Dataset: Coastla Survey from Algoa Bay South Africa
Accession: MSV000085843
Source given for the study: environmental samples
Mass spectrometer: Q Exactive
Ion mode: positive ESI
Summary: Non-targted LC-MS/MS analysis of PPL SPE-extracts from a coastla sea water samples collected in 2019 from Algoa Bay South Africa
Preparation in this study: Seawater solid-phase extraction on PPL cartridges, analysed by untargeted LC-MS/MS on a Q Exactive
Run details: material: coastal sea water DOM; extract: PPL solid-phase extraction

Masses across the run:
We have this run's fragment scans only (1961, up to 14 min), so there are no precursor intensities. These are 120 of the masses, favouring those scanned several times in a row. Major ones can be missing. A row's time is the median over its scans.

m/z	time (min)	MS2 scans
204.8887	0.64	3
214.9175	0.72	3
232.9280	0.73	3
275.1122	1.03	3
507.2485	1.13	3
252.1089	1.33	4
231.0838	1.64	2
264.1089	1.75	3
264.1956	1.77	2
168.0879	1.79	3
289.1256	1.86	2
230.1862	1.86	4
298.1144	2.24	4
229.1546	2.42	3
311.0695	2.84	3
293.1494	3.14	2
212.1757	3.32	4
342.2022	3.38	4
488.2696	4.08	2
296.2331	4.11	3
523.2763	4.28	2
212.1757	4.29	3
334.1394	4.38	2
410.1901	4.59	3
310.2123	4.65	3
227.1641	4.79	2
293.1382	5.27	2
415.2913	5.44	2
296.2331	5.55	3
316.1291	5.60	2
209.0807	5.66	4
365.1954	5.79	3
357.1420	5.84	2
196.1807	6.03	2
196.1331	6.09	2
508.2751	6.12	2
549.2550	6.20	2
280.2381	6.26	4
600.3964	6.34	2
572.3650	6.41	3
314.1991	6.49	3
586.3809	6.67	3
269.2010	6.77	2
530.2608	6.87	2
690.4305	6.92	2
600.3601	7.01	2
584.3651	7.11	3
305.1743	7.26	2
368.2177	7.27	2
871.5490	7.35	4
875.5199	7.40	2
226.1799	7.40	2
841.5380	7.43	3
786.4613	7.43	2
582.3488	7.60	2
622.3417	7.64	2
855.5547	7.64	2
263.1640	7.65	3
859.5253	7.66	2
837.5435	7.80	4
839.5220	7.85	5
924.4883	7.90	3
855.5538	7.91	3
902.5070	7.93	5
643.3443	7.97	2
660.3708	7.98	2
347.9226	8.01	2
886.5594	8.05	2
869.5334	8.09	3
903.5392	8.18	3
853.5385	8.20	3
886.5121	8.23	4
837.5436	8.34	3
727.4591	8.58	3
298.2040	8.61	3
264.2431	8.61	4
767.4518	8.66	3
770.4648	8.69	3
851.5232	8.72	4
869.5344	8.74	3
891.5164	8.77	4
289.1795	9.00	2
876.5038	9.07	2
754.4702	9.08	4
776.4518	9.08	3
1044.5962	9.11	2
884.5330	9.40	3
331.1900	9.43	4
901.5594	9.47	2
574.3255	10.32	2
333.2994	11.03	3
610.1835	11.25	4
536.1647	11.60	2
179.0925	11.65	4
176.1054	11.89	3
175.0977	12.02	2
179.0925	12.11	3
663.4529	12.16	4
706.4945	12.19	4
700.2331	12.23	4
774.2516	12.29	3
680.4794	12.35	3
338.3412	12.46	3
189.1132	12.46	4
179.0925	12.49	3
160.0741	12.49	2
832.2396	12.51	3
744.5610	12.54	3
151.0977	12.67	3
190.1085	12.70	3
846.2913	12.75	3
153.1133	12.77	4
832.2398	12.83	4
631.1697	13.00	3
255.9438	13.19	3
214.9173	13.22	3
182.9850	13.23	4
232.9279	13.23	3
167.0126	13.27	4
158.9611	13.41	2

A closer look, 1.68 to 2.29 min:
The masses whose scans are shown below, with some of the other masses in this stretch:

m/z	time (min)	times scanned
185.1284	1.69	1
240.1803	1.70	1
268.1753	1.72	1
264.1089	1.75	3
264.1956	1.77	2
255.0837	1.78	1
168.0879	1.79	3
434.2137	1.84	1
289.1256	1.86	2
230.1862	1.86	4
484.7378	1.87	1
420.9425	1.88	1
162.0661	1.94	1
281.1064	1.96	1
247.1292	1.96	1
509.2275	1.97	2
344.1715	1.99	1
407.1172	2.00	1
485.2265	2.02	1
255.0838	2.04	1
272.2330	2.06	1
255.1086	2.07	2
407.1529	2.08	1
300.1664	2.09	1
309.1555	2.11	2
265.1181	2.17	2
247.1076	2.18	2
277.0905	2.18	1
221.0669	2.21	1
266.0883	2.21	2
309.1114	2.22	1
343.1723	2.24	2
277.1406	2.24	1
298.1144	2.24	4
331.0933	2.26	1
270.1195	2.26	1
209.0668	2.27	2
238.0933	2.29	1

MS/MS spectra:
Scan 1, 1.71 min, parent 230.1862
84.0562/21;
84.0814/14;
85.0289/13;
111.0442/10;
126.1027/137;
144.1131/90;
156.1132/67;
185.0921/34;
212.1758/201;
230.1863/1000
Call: Best ion formula, uncertain: C11H24N3O2+. (p = 0.90).
Annotated peaks:
  84.0562 = C3H6N3+
  84.0814 = C5H10N+
  85.0289 = C4H5O2+
  111.0442 = C6H7O2+
  126.1027 = C6H12N3+
  144.1131 = C6H14N3O+ loss of C5H10O
  156.1132 = C7H14N3O+ loss of C4H10O
  212.1758 = C11H22N3O+ loss of H2O
  230.1863 = C11H24N3O2+ (precursor)

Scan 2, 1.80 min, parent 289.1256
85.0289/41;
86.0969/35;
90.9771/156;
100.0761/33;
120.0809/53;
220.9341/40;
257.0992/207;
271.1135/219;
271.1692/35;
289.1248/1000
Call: Precursor loses CH4O to 257.0992. Low-mass fragments fit 120.0809 C8H10N+, 100.0761 C5H10NO+, 86.0969 C5H12N+, 85.0289 C4H5O2+.

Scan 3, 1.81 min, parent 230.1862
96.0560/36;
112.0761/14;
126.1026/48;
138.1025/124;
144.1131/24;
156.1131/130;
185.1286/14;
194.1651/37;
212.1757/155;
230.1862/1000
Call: The ion is C11H24N3O2+. (p = 0.94).
Annotated peaks:
  96.0560 = C4H6N3+
  112.0761 = C6H10NO+
  126.1026 = C6H12N3+
  144.1131 = C6H14N3O+ loss of C5H10O
  156.1131 = C7H14N3O+ loss of C4H10O
  185.1286 = C9H17N2O2+ loss of C2H7N
  194.1651 = C11H20N3+ loss of 2 H2O
  212.1757 = C11H22N3O+ loss of H2O
  230.1862 = C11H24N3O2+ (precursor)

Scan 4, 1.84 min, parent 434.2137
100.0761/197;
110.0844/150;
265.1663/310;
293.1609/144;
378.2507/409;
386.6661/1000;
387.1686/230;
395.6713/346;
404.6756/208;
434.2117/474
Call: Low-mass fragments fit 100.0761 C5H10NO+.

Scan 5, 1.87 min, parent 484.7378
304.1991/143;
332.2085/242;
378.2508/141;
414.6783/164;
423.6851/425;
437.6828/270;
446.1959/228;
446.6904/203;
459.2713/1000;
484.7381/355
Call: Unassigned.

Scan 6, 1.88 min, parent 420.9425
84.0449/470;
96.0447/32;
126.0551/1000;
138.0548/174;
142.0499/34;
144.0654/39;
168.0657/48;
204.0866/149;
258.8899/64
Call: Low-mass fragments fit 126.0551 C6H8NO2+, 84.0449 C4H6NO+.

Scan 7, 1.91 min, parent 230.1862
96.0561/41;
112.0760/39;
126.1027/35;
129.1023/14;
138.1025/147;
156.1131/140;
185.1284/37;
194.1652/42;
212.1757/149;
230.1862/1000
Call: The ion is C11H24N3O2+. (p = 0.94).
Annotated peaks:
  96.0561 = C4H6N3+
  112.0760 = C6H10NO+
  126.1027 = C6H12N3+
  129.1023 = C6H13N2O+
  156.1131 = C7H14N3O+ loss of C4H10O
  185.1284 = C9H17N2O2+ loss of C2H7N
  194.1652 = C11H20N3+ loss of 2 H2O
  212.1757 = C11H22N3O+ loss of H2O
  230.1862 = C11H24N3O2+ (precursor)

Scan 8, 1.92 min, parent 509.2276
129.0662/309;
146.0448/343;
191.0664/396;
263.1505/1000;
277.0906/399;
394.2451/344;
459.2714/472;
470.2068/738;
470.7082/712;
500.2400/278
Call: Low-mass fragments fit 129.0662 C5H9N2O2+.

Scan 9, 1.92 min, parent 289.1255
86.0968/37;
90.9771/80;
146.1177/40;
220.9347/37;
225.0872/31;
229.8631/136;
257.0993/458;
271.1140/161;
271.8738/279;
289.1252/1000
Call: Precursor loses CH4O to 257.0993. Low-mass fragments fit 146.1177 C7H16NO2+, 86.0968 C5H12N+.

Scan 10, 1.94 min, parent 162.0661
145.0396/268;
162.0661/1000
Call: The ion is C8H8N3O+. (p = 1.00).
Annotated peaks:
  145.0396 = C8H5N2O+ loss of NH3
  162.0661 = C8H8N3O+ (precursor)
Structure candidates for C8H7N3O [M+H]+, most likely first:
  2-Amino-3H-quinazolin-4-one, Nc1nc2ccccc2c(=O)[nH]1 (0.47)
  not listed (0.53)

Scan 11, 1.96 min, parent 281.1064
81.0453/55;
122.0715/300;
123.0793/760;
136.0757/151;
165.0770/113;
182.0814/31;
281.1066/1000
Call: [M+H]+ of C12H16N4O2S; best candidate, uncertain: Cc1ncc(Cn2c(C)c(CCO)sc2=O)c(N)n1. (p = 0.64).
Annotated peaks:
  81.0453 = C4H5N2+
  122.0715 = C6H8N3+
  123.0793 = C6H9N3+•
  136.0757 = C8H10NO+
  165.0770 = C7H9N4O+
  281.1066 = C12H17N4O2S+ (precursor)
Structure candidates for C12H16N4O2S [M+H]+, most likely first:
  Cc1ncc(Cn2c(C)c(CCO)sc2=O)c(N)n1 (0.64)
  not listed (0.36)

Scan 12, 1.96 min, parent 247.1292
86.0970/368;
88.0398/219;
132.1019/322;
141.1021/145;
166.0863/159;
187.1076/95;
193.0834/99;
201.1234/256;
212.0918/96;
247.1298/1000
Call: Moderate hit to aspartylleucine, CC(C)CC(NC(=O)C(N)CC(=O)O)C(=O)O; C10H18N2O5 as [M+H]+. The formula is firmer than the structure. Belongs to Carboxylic acids and derivatives.
Annotated peaks:
  86.0970 = C5H12N+
  88.0398 = C3H6NO2+
  132.1019 = C6H14NO2+
  141.1021 = C7H13N2O+
  166.0863 = C9H12NO2+
  187.1076 = C8H15N2O3+ loss of C2H4O2
  201.1234 = C9H17N2O3+ loss of CH2O2
  212.0918 = C10H14NO4+ loss of H2O + NH3
  247.1298 = C10H19N2O5+ (precursor)

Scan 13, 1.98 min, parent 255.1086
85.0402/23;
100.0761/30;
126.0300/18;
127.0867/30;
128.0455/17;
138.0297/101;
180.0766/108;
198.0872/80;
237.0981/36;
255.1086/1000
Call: The ion is C10H15N4O4+. (p = 1.00).
Annotated peaks:
  85.0402 = C3H5N2O+
  100.0761 = C5H10NO+
  126.0300 = C4H4N3O2+
  127.0867 = C6H11N2O+
  128.0455 = C4H6N3O2+
  138.0297 = C5H4N3O2+
  180.0766 = C8H10N3O2+ loss of C2H5NO2
  198.0872 = C8H12N3O3+ loss of C2H3NO
  237.0981 = C10H13N4O3+ loss of H2O
  255.1086 = C10H15N4O4+ (precursor)

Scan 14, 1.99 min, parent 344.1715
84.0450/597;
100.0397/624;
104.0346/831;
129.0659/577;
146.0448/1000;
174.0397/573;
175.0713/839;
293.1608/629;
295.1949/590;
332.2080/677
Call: Low-mass fragments fit 129.0659 C5H9N2O2+, 104.0346 C3H6NO3+, 100.0397 C4H6NO2+, 84.0450 C4H6NO+.

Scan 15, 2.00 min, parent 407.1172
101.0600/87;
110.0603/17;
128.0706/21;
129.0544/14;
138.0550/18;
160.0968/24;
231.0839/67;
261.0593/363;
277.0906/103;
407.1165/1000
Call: Precursor loses C6H10O4 to 261.0593. Low-mass fragments fit 160.0968 C7H14NO3+, 128.0706 C6H10NO2+, 101.0600 C5H9O2+. Ranked ion formulas (unconfirmed): C21H19N4O3S+, score 0.39.

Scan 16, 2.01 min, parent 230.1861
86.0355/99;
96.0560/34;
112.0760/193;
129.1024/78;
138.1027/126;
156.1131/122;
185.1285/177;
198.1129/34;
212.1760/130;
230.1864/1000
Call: The ion is C11H24N3O2+. (p = 0.94).
Annotated peaks:
  96.0560 = C4H6N3+
  112.0760 = C6H10NO+
  129.1024 = C6H13N2O+
  156.1131 = C7H14N3O+ loss of C4H10O
  185.1285 = C9H17N2O2+ loss of C2H7N
  212.1760 = C11H22N3O+ loss of H2O
  230.1864 = C11H24N3O2+ (precursor)

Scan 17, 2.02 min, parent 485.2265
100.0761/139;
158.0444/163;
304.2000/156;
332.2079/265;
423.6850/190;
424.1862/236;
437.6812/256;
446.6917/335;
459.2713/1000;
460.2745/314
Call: Low-mass fragments fit 100.0761 C5H10NO+.

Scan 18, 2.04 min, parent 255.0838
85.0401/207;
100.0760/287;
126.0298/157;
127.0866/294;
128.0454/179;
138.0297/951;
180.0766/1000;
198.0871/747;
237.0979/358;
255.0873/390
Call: Low-mass fragments fit 138.0297 C5H4N3O2+, 100.0760 C5H10NO+, 85.0401 C3H5N2O+. Ranked ion formulas (unconfirmed): C8H11N6O4+, score 0.08.

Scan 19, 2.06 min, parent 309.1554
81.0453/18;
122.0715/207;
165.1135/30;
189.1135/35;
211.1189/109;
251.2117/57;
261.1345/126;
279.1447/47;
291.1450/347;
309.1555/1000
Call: Best ion formula, uncertain: C14H21N4O4+. (p = 0.67).
Annotated peaks:
  81.0453 = C4H5N2+
  122.0715 = C6H8N3+
  211.1189 = C9H15N4O2+ loss of C5H6O2
  261.1345 = C13H17N4O2+ loss of CH4O2
  291.1450 = C14H19N4O3+ loss of H2O
  309.1555 = C14H21N4O4+ (precursor)

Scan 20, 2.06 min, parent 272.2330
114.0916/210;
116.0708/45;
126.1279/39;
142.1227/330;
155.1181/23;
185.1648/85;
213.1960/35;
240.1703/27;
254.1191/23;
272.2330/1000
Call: C14H30N3O2+; most likely C14H29N3O2 as [M+H]+. No structure assigned. (p = 0.87).
Annotated peaks:
  114.0916 = C6H12NO+
  116.0708 = C5H10NO2+
  126.1279 = C8H16N+
  142.1227 = C8H16NO+
  155.1181 = C8H15N2O+
  185.1648 = C10H21N2O+ loss of C4H9NO
  213.1960 = C12H25N2O+ loss of C2H5NO
  272.2330 = C14H30N3O2+ (precursor)
Structure candidates for C14H29N3O2 [M+H]+, most likely first:
  CCCC(=O)NCCCCNCCCCNC(C)=O (in silico) (0.17)
  not listed (0.83)

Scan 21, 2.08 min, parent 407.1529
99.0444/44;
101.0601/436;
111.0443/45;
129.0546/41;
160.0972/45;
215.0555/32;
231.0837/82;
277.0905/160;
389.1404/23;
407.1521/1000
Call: Low-mass fragments fit 160.0972 C7H14NO3+, 129.0546 C6H9O3+, 111.0443 C6H7O2+, 101.0601 C5H9O2+, 99.0444 C5H7O2+.

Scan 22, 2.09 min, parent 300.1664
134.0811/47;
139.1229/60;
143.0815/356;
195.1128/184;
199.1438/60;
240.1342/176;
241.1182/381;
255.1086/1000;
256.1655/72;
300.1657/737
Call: C12H22N5O4+; most likely C12H21N5O4 as [M+H]+. No structure assigned. (p = 0.82).
Annotated peaks:
  134.0811 = C5H12NO3+
  139.1229 = C8H15N2+
  143.0815 = C6H11N2O2+
  195.1128 = C10H15N2O2+
  199.1438 = C10H19N2O2+
  240.1342 = C11H18N3O3+ loss of CH4N2O
  241.1182 = C11H17N2O4+ loss of CH5N3
  255.1086 = C10H15N4O4+ loss of C2H7N
  300.1657 = C12H22N5O4+ (precursor)

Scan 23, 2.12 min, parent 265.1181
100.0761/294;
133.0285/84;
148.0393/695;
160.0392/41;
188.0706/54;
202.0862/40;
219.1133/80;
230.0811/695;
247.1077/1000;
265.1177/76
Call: C13H17N2O4+; most likely C13H16N2O4 as [M+H]+. No structure assigned. (p = 0.96).
Annotated peaks:
  100.0761 = C5H10NO+
  133.0285 = C8H5O2+
  148.0393 = C8H6NO2+
  160.0392 = C9H6NO2+
  188.0706 = C11H10NO2+ loss of C2H7NO2
  202.0862 = C12H12NO2+ loss of CH5NO2
  219.1133 = C12H15N2O2+ loss of CH2O2
  230.0811 = C13H12NO3+ loss of H2O + NH3
  247.1077 = C13H15N2O3+ loss of H2O
  265.1177 = C13H17N2O4+ (precursor)

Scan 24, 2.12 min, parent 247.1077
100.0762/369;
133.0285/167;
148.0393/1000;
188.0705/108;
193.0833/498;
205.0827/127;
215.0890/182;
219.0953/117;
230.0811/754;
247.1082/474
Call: Appears at about the same time as scan 23, and together they fit one molecule, C13H16N2O4, as [M+H]+ there and [M+H-H2O]+ here. So this ion is probably C13H15N2O3+.
Annotated peaks:
  100.0762 = C5H10NO+
  133.0285 = C8H5O2+
  148.0393 = C8H6NO2+ loss of C5H9NO
  188.0705 = C11H10NO2+ loss of C2H5NO
  230.0811 = C13H12NO3+ loss of NH3
  247.1082 = C13H15N2O3+ (precursor)

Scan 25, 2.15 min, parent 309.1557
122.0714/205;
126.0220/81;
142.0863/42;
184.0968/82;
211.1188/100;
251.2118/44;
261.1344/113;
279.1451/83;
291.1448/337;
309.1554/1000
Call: Best ion formula, uncertain: C14H21N4O4+. (p = 0.67).
Annotated peaks:
  122.0714 = C6H8N3+
  142.0863 = C7H12NO2+
  184.0968 = C9H14NO3+
  211.1188 = C9H15N4O2+ loss of C5H6O2
  261.1344 = C13H17N4O2+ loss of CH4O2
  279.1451 = C13H19N4O3+ loss of CH2O
  291.1448 = C14H19N4O3+ loss of H2O
  309.1554 = C14H21N4O4+ (precursor)

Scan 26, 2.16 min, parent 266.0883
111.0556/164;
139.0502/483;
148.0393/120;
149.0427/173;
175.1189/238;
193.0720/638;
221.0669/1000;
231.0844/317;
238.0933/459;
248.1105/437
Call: The ion is C10H12N5O4+. (p = 0.97).
Annotated peaks:
  111.0556 = C5H7N2O+
  139.0502 = C6H7N2O2+
  148.0393 = C8H6NO2+
  193.0720 = C8H9N4O2+ loss of C2H3NO2
  221.0669 = C9H9N4O3+ loss of CH3NO
  238.0933 = C9H12N5O3+ loss of CO

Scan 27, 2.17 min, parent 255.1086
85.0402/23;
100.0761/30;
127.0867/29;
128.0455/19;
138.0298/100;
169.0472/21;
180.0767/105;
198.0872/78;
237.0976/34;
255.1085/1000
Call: C10H15N4O4+; most likely C10H14N4O4 as [M+H]+. No structure assigned. (p = 0.95).
Annotated peaks:
  85.0402 = C3H5N2O+
  100.0761 = C5H10NO+
  127.0867 = C6H11N2O+
  128.0455 = C4H6N3O2+
  138.0298 = C5H4N3O2+
  180.0767 = C8H10N3O2+ loss of C2H5NO2
  198.0872 = C8H12N3O3+ loss of C2H3NO
  255.1085 = C10H15N4O4+ (precursor)

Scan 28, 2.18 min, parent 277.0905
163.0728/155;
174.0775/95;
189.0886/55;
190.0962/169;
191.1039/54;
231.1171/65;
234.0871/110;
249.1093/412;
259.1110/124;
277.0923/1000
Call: The ion is C10H14N4NaO4+. This ion alone may not settle the call.

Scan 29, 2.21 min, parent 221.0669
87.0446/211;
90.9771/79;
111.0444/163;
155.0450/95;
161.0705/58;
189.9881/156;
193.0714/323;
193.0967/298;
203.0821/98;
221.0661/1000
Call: The ion is C9H9N4O3+. This ion alone may not settle the call.

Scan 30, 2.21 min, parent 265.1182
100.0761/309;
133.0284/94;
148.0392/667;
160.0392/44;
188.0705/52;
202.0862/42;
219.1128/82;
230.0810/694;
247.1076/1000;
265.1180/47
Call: C13H17N2O4+; most likely C13H16N2O4 as [M+H]+. No structure assigned. (p = 0.96).
Annotated peaks:
  100.0761 = C5H10NO+
  133.0284 = C8H5O2+
  148.0392 = C8H6NO2+
  160.0392 = C9H6NO2+
  188.0705 = C11H10NO2+ loss of C2H7NO2
  202.0862 = C12H12NO2+ loss of CH5NO2
  219.1128 = C12H15N2O2+ loss of CH2O2
  230.0810 = C13H12NO3+ loss of H2O + NH3
  247.1076 = C13H15N2O3+ loss of H2O
  265.1180 = C13H17N2O4+ (precursor)

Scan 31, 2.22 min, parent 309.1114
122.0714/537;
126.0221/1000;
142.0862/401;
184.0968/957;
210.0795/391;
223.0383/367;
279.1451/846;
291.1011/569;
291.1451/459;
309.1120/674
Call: The ion is C11H21N2O6S+. (p = 0.93).
Annotated peaks:
  126.0221 = C2H8NO3S+
  142.0862 = C7H12NO2+
  184.0968 = C9H14NO3+
  210.0795 = C7H16NO4S+ loss of C4H5NO2
  223.0383 = C6H11N2O5S+ loss of C5H10O
  291.1011 = C11H19N2O5S+ loss of H2O
  309.1120 = C11H21N2O6S+ (precursor)
Structure candidates for C11H22N2O7S [M+H-H2O]+, most likely first:
  CC(C)(CO)C(O)C(=O)NCCC(=O)NCCS(=O)(=O)O (0.20)
  not listed (0.80)

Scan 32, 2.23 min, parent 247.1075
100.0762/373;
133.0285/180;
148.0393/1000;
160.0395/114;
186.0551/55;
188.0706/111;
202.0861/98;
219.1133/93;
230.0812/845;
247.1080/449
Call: Elutes with scan 23, and the two masses fit one molecule, C13H16N2O4, as [M+H]+ there and [M+H-H2O]+ here. That would make the ion C13H15N2O3+.
Annotated peaks:
  100.0762 = C5H10NO+
  133.0285 = C8H5O2+
  148.0393 = C8H6NO2+ loss of C5H9NO
  160.0395 = C9H6NO2+ loss of C4H9NO
  186.0551 = C11H8NO2+ loss of C2H7NO
  188.0706 = C11H10NO2+ loss of C2H5NO
  202.0861 = C12H12NO2+ loss of CH3NO
  219.1133 = C12H15N2O2+ loss of CO
  230.0812 = C13H12NO3+ loss of NH3
  247.1080 = C13H15N2O3+ (precursor)

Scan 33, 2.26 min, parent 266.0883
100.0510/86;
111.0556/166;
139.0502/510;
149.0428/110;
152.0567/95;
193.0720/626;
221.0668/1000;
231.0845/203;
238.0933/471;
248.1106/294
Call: The ion is C10H12N5O4+. (p = 0.97).
Annotated peaks:
  100.0510 = C3H6N3O+
  111.0556 = C5H7N2O+
  139.0502 = C6H7N2O2+
  152.0567 = C5H6N5O+
  193.0720 = C8H9N4O2+ loss of C2H3NO2
  221.0668 = C9H9N4O3+ loss of CH3NO
  238.0933 = C9H12N5O3+ loss of CO

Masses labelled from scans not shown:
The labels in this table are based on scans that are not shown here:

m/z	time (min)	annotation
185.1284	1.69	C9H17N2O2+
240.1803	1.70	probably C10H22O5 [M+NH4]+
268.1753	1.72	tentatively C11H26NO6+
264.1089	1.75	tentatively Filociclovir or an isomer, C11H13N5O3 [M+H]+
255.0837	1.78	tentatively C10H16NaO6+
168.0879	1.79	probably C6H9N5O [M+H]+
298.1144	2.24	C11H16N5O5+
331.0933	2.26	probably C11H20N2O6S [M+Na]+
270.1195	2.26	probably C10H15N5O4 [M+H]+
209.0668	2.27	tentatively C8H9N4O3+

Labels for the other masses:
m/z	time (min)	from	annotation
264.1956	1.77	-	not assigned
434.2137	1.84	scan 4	not assigned
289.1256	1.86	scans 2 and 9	not assigned
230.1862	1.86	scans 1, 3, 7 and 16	tentatively C11H24N3O2+
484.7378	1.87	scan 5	not assigned
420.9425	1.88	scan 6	not assigned
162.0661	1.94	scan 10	C8H8N3O+
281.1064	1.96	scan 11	tentatively Cc1ncc(Cn2c(C)c(CCO)sc2=O)c(N)n1, C12H16N4O2S [M+H]+
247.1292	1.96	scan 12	tentatively aspartylleucine or an isomer, C10H18N2O5 [M+H]+
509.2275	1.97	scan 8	not assigned
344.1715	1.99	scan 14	not assigned
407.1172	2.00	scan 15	not assigned
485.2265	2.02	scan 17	not assigned
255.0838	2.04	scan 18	not assigned
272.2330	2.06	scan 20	probably C14H29N3O2 [M+H]+
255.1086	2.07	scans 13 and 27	probably C10H14N4O4 [M+H]+
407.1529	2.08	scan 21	not assigned
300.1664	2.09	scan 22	probably C12H21N5O4 [M+H]+
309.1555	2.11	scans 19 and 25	tentatively C14H21N4O4+
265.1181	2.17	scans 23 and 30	probably C13H16N2O4 [M+H]+
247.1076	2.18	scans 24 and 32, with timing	probably [M+H-H2O]+ of the molecule that gives 265.1181 (C13H16N2O4)
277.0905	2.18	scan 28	probably C10H14N4NaO4+
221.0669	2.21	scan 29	probably C9H9N4O3+
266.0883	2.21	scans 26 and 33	C10H12N5O4+
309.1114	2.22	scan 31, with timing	probably [M+H]+ of the molecule that gives 331.0933 (C11H20N2O6S)
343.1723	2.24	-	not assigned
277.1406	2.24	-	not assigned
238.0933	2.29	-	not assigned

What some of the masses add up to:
- At 2.17 min, 2 masses probably come from one molecule, C13H16N2O4: 265.1181 [M+H]+ and 247.1076 [M+H-H2O]+.
- At 2.26 min, 2 masses probably come from one molecule, C11H20N2O6S: 331.0933 [M+Na]+ and 309.1114 [M+H]+.